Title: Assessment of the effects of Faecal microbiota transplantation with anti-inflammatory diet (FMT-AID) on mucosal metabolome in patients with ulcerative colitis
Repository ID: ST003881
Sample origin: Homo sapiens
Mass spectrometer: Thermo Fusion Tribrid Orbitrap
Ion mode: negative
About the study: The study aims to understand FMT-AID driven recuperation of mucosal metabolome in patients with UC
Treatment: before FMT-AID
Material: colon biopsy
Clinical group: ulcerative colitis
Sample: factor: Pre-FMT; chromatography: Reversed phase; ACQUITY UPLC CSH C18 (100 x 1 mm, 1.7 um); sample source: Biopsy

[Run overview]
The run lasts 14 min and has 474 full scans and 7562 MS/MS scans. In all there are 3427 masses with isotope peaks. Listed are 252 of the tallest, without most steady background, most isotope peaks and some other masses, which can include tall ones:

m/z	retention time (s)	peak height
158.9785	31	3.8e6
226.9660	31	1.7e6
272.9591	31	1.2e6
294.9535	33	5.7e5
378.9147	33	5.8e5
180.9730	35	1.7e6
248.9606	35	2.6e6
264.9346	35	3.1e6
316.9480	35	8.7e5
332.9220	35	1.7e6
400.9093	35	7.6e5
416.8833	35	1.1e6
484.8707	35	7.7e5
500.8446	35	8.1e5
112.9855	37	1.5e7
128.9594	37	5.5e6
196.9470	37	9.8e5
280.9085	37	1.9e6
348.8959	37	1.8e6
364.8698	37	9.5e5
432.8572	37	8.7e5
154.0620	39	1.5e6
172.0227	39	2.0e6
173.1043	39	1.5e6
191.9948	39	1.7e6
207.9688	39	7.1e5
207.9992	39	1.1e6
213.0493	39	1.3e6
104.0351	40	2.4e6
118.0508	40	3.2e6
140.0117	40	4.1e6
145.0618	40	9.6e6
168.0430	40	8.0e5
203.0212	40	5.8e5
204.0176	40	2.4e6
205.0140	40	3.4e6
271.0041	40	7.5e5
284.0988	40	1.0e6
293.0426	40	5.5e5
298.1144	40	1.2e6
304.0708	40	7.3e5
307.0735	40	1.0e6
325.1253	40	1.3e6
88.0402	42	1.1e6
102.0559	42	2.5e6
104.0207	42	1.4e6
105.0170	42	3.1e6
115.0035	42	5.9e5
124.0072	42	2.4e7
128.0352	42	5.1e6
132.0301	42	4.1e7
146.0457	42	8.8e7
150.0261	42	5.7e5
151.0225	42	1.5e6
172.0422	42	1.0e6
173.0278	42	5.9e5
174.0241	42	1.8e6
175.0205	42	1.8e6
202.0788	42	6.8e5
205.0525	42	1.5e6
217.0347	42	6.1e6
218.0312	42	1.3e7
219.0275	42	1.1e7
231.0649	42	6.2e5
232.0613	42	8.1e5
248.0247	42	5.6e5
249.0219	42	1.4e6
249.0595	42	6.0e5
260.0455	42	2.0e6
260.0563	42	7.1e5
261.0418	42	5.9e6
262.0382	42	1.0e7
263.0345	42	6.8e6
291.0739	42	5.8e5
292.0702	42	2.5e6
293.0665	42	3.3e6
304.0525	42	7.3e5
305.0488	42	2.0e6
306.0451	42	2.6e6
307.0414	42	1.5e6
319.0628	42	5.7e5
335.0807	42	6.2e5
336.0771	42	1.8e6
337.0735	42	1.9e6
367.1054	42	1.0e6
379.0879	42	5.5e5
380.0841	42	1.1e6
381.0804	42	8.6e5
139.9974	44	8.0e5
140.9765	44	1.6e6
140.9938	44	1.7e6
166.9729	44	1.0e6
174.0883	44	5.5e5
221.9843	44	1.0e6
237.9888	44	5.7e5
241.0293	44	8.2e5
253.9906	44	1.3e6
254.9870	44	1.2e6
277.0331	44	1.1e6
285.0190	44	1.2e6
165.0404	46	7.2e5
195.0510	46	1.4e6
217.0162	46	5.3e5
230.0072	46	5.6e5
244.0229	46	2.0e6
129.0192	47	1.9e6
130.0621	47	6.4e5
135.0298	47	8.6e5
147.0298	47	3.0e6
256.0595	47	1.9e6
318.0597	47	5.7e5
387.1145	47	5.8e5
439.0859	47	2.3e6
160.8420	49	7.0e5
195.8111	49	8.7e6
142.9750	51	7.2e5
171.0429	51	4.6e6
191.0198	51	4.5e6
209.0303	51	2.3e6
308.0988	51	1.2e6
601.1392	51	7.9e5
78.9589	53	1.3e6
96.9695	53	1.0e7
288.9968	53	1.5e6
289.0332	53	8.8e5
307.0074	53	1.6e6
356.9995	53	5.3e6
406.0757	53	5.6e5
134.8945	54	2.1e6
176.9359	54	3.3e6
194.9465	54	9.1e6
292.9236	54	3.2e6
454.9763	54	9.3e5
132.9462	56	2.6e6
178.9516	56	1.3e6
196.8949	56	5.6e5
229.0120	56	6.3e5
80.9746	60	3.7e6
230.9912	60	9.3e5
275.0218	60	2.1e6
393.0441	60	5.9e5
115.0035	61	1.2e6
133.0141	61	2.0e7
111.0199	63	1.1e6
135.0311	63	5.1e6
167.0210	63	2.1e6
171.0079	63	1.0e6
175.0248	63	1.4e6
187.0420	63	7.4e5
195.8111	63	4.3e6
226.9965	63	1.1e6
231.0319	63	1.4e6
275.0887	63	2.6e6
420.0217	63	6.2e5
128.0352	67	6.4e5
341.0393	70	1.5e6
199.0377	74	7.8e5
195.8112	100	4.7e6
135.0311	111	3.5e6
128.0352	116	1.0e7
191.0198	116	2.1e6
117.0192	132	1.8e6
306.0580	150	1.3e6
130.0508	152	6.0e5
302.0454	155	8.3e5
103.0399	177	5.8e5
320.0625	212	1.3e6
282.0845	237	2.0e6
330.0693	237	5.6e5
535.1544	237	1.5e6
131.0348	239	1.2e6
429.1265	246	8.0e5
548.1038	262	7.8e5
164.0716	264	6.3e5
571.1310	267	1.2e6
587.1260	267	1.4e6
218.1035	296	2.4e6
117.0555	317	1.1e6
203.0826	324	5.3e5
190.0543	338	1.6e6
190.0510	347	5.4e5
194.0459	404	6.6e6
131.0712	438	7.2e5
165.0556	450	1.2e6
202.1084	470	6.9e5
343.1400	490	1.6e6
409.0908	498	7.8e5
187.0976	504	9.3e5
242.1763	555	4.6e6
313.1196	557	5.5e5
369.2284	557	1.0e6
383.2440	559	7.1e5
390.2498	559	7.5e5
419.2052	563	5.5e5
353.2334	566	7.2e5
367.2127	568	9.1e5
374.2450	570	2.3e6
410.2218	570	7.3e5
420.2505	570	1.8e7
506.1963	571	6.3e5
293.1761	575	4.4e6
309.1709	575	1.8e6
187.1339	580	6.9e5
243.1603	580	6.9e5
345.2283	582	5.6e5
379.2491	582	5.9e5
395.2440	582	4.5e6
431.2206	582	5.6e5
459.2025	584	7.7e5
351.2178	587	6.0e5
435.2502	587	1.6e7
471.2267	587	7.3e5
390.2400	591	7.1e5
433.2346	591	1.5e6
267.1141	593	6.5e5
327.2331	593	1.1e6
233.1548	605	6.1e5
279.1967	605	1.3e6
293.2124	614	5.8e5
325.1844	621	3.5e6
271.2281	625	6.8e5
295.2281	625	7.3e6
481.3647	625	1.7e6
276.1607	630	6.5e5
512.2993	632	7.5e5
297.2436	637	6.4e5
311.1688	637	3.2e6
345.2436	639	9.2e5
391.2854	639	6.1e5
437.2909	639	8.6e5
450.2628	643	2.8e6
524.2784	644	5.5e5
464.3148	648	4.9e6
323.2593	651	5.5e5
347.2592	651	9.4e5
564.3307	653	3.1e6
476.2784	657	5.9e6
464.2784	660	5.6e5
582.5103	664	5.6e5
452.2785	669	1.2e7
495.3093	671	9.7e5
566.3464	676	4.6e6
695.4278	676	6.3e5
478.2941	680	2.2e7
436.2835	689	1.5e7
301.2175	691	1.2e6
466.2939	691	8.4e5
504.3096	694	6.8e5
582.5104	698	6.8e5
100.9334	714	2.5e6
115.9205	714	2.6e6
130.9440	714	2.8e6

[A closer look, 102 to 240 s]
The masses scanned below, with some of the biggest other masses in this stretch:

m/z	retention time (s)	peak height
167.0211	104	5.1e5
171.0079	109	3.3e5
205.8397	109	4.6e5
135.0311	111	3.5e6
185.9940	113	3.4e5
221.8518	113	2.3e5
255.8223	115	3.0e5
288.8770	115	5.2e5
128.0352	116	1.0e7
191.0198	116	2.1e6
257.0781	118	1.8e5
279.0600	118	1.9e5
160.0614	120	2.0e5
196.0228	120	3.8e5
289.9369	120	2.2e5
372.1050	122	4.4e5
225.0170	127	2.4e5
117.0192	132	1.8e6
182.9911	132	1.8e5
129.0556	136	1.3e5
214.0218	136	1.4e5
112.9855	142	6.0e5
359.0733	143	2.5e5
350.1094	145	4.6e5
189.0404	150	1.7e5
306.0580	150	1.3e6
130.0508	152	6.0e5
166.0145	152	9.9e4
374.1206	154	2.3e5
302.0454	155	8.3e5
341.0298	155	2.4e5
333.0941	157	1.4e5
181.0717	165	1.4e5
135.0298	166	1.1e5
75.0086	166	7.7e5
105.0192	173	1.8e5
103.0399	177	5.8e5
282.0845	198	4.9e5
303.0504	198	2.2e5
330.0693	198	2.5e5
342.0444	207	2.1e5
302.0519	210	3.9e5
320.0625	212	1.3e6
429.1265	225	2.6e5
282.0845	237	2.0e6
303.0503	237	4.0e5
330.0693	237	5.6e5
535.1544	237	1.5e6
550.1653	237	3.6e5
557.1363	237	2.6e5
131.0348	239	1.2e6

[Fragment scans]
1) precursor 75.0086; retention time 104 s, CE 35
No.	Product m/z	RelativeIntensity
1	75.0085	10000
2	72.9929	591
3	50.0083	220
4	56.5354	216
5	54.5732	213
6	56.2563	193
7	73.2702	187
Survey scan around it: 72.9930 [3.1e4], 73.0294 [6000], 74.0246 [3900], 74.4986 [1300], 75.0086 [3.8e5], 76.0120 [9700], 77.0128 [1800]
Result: Composition C2H3O3-; not identified further. A better scan would help confirm this.

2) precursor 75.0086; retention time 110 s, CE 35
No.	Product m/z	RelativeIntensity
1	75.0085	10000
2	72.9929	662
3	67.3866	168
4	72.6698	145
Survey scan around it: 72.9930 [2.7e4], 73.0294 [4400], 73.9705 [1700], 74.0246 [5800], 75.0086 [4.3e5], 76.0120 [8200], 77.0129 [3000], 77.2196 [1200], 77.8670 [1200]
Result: Composition C2H3O3-; not identified further. A better scan would help confirm this.

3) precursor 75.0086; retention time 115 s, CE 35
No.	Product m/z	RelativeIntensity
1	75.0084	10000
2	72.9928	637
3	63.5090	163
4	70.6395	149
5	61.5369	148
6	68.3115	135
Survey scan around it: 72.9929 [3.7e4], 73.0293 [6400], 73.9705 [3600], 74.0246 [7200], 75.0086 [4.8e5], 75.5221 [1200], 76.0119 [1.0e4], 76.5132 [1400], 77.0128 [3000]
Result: Composition C2H3O3-; not identified further. A better scan would help confirm this.

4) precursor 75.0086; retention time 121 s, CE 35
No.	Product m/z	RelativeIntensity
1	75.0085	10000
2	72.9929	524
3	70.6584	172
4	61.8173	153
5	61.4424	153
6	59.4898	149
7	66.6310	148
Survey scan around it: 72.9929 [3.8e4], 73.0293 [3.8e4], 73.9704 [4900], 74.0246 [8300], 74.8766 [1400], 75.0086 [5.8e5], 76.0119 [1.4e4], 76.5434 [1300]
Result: Composition C2H3O3-; not identified further. A better scan would help confirm this.

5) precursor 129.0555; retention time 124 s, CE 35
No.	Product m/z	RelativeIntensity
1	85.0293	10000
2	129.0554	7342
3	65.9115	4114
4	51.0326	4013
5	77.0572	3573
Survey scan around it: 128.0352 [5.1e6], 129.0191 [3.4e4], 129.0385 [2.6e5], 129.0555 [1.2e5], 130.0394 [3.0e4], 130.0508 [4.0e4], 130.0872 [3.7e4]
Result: Ion formula probably C6H9O3-. The spectrum may be mixed.

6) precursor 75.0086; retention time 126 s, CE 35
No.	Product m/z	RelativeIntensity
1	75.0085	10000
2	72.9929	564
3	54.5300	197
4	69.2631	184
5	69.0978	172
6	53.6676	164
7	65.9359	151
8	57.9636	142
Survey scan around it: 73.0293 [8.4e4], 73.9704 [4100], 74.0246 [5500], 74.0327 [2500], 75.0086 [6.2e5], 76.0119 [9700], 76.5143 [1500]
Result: Ion formula probably C2H3O3-.

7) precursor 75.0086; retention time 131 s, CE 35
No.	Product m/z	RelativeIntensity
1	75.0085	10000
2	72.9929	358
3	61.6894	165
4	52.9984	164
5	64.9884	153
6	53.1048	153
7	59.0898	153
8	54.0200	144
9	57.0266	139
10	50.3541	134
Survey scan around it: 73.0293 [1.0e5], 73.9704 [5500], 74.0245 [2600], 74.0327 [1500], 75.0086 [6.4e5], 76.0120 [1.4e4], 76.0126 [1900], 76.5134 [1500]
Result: Composition C2H3O3-; not identified further. A better scan would help confirm this.

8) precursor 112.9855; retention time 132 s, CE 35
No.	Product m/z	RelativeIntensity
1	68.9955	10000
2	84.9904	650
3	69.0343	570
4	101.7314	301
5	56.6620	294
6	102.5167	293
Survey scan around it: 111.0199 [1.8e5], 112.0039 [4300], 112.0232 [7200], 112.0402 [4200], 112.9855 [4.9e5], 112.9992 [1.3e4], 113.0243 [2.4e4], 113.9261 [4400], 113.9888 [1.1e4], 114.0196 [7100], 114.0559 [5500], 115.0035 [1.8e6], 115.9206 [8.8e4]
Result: Likely Trifluoroacetic acid, O=C(O)C(F)(F)F (C2HF3O2, [M-H]-). Estimated probability 0.81. Likely class: Carboxylic acids and derivatives.
Possible structures for C2HF3O2 [M-H]- (probability):
- Trifluoroacetic acid, O=C(O)C(F)(F)F 81%
- other 19%
Peaks:
- 68.9955: CF3- (loss of CO2)
- 84.9904: CF3O- (loss of CO)

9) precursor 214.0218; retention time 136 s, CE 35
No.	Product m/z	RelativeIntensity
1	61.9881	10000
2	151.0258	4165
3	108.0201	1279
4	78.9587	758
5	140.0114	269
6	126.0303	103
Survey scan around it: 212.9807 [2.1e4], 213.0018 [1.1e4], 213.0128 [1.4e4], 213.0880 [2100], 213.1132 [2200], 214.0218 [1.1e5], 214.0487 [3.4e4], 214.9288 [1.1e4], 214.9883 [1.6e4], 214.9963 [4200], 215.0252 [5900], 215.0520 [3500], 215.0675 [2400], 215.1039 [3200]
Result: Ion formula probably C5H4N5O5-. Estimated probability 0.78.
Peaks:
- 108.0201: C4H2N3O-

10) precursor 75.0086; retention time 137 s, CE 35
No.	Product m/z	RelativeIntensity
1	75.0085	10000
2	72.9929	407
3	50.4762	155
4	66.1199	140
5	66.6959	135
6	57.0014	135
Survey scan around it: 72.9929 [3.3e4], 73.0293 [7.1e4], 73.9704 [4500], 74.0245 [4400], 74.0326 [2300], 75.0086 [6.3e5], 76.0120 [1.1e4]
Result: Composition C2H3O3-; not identified further. A better scan would help confirm this.

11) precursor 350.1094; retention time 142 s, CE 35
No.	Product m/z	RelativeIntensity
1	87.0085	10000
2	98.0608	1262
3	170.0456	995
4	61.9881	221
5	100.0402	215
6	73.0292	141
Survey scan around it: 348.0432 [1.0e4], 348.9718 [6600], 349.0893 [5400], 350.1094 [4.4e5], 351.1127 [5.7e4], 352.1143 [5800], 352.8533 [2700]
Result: C13H20NO10-; most likely C13H21NO10 as [M-H]-. No structure assigned. Estimated probability 0.96. Likely class: Organooxygen compounds.
Possible structures for C13H21NO10 [M-H]- (probability):
- N-Acetyl-9-O-acetylneuraminic acid, CC(=O)NC1C(O)CC(O)(C(=O)O)OC1C(O)C(O)COC(C)=O 47%
- 7-O-Acetyl-N-acetylneuraminic acid, CC(=O)NC1C(O)CC(O)(C(=O)O)OC1C(OC(C)=O)C(O)CO 10%
- CC(=O)NC(C(O)CC(=O)C(=O)O)C(O)C(O)C(O)COC(C)=O 5%
- CC(=O)NC1C(O)CC(O)(C(=O)O)OC1C(O)C(CO)OC(C)=O 4%
- CC(=O)NC1C(OC(C)=O)CC(O)(C(=O)O)OC1C(O)C(O)CO 3%
- other 31%
Peaks:
- 87.0085: C3H3O3-
- 98.0608: C5H8NO-
- 170.0456: C7H8NO4-

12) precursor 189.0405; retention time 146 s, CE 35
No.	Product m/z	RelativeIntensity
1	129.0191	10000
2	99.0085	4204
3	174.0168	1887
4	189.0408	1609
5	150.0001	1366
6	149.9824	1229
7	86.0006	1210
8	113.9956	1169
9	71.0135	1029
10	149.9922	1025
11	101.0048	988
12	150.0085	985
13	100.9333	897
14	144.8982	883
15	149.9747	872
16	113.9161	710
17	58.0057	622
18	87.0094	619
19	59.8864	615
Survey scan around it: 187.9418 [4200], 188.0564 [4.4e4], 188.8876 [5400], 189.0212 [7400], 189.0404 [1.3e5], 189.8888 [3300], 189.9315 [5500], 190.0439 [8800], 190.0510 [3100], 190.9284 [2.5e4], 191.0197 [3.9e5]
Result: Composition C7H9O6-; not identified further. Estimated probability 0.99.
Peaks:
- 71.0135: C3H3O2-
- 87.0094: C3H3O3-
- 99.0085: C4H3O3- (loss of C3H6O3)
- 113.9956: C4H2O4-•
- 129.0191: C5H5O4- (loss of C2H4O2)
- 174.0168: C6H6O6-•
- 189.0408: C7H9O6- precursor

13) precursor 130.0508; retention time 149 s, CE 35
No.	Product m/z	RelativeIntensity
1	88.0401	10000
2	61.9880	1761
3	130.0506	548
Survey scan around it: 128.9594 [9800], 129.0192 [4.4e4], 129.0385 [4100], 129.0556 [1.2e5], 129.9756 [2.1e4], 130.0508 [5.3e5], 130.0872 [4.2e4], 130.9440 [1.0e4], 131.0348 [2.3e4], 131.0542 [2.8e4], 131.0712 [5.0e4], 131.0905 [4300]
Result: Composition C5H8NO3-; not identified further. Estimated probability 0.99. Likely class: Carboxylic acids and derivatives.
Peaks:
- 88.0401: C3H6NO2- (loss of C2H2O)
- 130.0506: C5H8NO3- precursor

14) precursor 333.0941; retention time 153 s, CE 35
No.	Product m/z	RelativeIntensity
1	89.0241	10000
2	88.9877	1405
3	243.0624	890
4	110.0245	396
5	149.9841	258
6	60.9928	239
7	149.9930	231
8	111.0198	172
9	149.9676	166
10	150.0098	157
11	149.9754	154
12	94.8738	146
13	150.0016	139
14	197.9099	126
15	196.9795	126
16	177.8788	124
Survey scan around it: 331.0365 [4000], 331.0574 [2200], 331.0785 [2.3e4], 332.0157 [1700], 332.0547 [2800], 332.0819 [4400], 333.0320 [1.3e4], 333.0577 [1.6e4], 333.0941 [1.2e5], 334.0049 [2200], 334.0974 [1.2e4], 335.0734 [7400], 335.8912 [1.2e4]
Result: C12H17N2O9-; most likely C12H18N2O9 as [M-H]-. No structure assigned. Estimated probability 0.82.
Peaks:
- 88.9877: C2HO4-
- 89.0241: C3H5O3-
- 243.0624: C9H11N2O6- (loss of C3H6O3)

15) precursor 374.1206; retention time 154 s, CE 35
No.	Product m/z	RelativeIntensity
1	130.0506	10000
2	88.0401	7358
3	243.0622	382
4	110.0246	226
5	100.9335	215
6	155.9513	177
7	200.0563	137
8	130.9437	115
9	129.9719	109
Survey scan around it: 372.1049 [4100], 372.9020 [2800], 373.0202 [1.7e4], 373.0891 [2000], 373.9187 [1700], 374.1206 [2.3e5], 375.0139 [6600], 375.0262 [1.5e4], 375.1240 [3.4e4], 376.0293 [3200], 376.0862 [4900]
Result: Best formula C14H21N3O9 as [M-H]-; not identified further.
Peaks:
- 88.0401: C3H6NO2-
- 130.0506: C5H8NO3-

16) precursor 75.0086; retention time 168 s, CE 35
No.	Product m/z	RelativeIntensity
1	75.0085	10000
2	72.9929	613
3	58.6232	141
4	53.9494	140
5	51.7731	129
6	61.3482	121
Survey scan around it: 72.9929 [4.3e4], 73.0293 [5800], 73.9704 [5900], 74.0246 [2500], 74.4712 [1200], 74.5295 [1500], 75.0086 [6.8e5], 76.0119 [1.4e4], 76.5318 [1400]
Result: Composition C2H3O3-; not identified further. A better scan would help confirm this.

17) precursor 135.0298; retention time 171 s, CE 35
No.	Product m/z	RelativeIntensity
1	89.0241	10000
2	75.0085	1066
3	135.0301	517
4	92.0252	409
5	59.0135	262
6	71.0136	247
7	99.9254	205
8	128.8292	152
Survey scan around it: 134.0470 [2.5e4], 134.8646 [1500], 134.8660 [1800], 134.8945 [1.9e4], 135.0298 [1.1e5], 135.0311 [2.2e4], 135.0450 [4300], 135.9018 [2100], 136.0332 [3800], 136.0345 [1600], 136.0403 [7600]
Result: Composition C4H7O5-; not identified further. Possibly formed in the source. Estimated probability 1.00.
Peaks:
- 75.0085: C2H3O3- (loss of C2H4O2)
- 89.0241: C3H5O3- (loss of CH2O2)
- 135.0301: C4H7O5- precursor

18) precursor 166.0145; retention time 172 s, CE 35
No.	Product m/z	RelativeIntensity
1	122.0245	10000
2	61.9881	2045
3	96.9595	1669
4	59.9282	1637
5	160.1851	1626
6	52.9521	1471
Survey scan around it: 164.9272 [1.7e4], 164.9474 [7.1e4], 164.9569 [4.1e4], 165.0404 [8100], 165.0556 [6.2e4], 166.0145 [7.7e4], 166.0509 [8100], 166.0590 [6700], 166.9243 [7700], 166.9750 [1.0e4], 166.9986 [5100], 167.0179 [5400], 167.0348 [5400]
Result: Composition C7H4NO4-; not identified further. Estimated probability 1.00.
Peaks:
- 122.0245: C6H4NO2- (loss of CO2)

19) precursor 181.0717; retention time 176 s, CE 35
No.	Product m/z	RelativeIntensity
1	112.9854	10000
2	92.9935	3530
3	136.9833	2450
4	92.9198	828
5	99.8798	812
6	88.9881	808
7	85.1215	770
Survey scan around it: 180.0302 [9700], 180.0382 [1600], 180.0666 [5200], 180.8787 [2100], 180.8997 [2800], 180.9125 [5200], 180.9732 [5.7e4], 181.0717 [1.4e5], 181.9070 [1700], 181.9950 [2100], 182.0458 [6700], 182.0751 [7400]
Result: Ion formula probably C6H13O6-. Some main peaks are unassigned, so the spectrum may be mixed.

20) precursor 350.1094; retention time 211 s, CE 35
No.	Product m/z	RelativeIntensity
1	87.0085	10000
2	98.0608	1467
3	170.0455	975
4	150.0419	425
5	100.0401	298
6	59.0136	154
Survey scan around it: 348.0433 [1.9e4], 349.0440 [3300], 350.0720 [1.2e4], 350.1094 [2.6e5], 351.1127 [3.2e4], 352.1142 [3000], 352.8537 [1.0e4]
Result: C13H20NO10-; most likely C13H21NO10 as [M-H]-. No structure assigned. Estimated probability 0.97. Likely class: Organooxygen compounds.
Possible structures for C13H21NO10 [M-H]- (probability):
- N-Acetyl-9-O-acetylneuraminic acid, CC(=O)NC1C(O)CC(O)(C(=O)O)OC1C(O)C(O)COC(C)=O 47%
- 7-O-Acetyl-N-acetylneuraminic acid, CC(=O)NC1C(O)CC(O)(C(=O)O)OC1C(OC(C)=O)C(O)CO 10%
- CC(=O)NC(C(O)CC(=O)C(=O)O)C(O)C(O)C(O)COC(C)=O 5%
- CC(=O)NC1C(O)CC(O)(C(=O)O)OC1C(O)C(CO)OC(C)=O 4%
- CC(=O)NC1C(OC(C)=O)CC(O)(C(=O)O)OC1C(O)C(O)CO 3%
- other 31%
Peaks:
- 87.0085: C3H3O3-
- 98.0608: C5H8NO-
- 170.0455: C7H8NO4-

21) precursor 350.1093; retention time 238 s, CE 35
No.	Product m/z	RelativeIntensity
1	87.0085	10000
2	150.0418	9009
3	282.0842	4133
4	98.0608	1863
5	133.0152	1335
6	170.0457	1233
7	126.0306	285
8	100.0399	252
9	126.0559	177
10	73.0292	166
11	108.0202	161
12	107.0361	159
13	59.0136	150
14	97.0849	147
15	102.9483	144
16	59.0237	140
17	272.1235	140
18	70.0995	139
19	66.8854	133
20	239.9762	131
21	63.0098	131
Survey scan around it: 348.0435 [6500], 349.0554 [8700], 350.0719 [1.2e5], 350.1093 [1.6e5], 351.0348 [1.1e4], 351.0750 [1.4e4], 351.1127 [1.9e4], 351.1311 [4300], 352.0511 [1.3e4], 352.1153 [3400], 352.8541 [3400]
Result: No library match. No formula scored well. Mass differences fit C6H12O6 to 170.0457.

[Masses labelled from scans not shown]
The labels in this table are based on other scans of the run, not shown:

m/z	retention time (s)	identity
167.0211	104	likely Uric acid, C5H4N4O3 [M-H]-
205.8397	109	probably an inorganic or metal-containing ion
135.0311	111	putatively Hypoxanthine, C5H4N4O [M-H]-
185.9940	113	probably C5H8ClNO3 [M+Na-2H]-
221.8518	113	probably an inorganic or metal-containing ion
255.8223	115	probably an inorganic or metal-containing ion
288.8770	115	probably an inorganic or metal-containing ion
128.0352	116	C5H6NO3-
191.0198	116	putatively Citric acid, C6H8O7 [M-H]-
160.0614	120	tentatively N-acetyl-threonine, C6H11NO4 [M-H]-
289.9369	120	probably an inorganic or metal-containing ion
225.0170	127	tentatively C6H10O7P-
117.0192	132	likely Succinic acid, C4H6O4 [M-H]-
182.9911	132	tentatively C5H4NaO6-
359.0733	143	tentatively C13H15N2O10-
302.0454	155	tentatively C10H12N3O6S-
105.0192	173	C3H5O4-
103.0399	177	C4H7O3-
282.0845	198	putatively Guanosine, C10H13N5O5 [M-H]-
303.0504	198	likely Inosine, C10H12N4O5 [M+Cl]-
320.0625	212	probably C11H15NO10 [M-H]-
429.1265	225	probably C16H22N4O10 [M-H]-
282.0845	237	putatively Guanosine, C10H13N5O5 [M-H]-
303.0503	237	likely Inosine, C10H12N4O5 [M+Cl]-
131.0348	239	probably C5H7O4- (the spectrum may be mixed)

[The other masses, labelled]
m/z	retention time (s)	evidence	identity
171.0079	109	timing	probably [M+Cl]- of the molecule that gives 135.0311 (putatively Hypoxanthine)
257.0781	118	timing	probably [2M-H]- of the molecule that gives 128.0352 (C5H7NO3)
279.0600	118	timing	probably [2M+Na-2H]- of the molecule that gives 128.0352 (C5H7NO3)
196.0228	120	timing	probably [M-H+HCOONa]- of the molecule that gives 128.0352 (C5H7NO3)
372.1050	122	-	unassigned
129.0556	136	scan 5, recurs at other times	tentatively C6H9O3- (the spectrum may be mixed) (perhaps background, or a peak's tail)
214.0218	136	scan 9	tentatively C5H4N5O5-
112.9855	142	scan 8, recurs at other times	likely Trifluoroacetic acid, C2HF3O2 [M-H]-, usually a lab contaminant (perhaps background, or a peak's tail)
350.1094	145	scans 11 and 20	probably C13H21NO10 [M-H]-
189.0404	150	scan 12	C7H9O6-
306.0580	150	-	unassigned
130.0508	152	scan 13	C5H8NO3-
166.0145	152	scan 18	C7H4NO4-
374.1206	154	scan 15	probably C14H21N3O9 [M-H]-
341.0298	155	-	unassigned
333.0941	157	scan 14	probably C12H18N2O9 [M-H]-
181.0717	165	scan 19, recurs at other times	tentatively C6H13O6- (the spectrum may be mixed) (perhaps background, or a peak's tail)
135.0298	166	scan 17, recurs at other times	C4H7O5- (perhaps background, or a peak's tail)
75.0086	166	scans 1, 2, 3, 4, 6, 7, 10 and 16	probably C2H3O3-
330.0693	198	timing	probably [M+NO3]- of the molecule that gives 303.0504 (likely Inosine)
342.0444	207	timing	probably [M+Na-2H]- of the molecule that gives 320.0625 (C11H15NO10)
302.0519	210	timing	probably [M-H-H2O]- of the molecule that gives 320.0625 (C11H15NO10)
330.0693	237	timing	probably [M+NO3]- of the molecule that gives 303.0503 (likely Inosine)
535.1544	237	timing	probably [2M-H]- of the molecule that gives 303.0503 (likely Inosine)
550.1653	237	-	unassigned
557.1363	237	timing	probably [2M+Na-2H]- of the molecule that gives 303.0503 (likely Inosine)

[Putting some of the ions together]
- At 111 s, 2 masses probably come from one molecule, putatively Hypoxanthine (C5H4N4O): 135.0311 [M-H]- and 171.0079 [M+Cl]-.
- At 116 s, 4 masses probably come from one molecule, C5H7NO3: 128.0352 [M-H]-, 196.0228 [M-H+HCOONa]-, 257.0781 [2M-H]- and 279.0600 [2M+Na-2H]-.
- At 198 s, 2 masses probably come from one molecule, likely Inosine (C10H12N4O5): 303.0504 [M+Cl]- and 330.0693 [M+NO3]-.
- At 212 s, 3 masses probably come from one molecule, C11H15NO10: 320.0625 [M-H]-, 342.0444 [M+Na-2H]- and 302.0519 [M-H-H2O]-.
- At 237 s, 4 masses probably come from one molecule, likely Inosine (C10H12N4O5): 303.0503 [M+Cl]-, 330.0693 [M+NO3]-, 535.1544 [2M-H]- and 557.1363 [2M+Na-2H]-.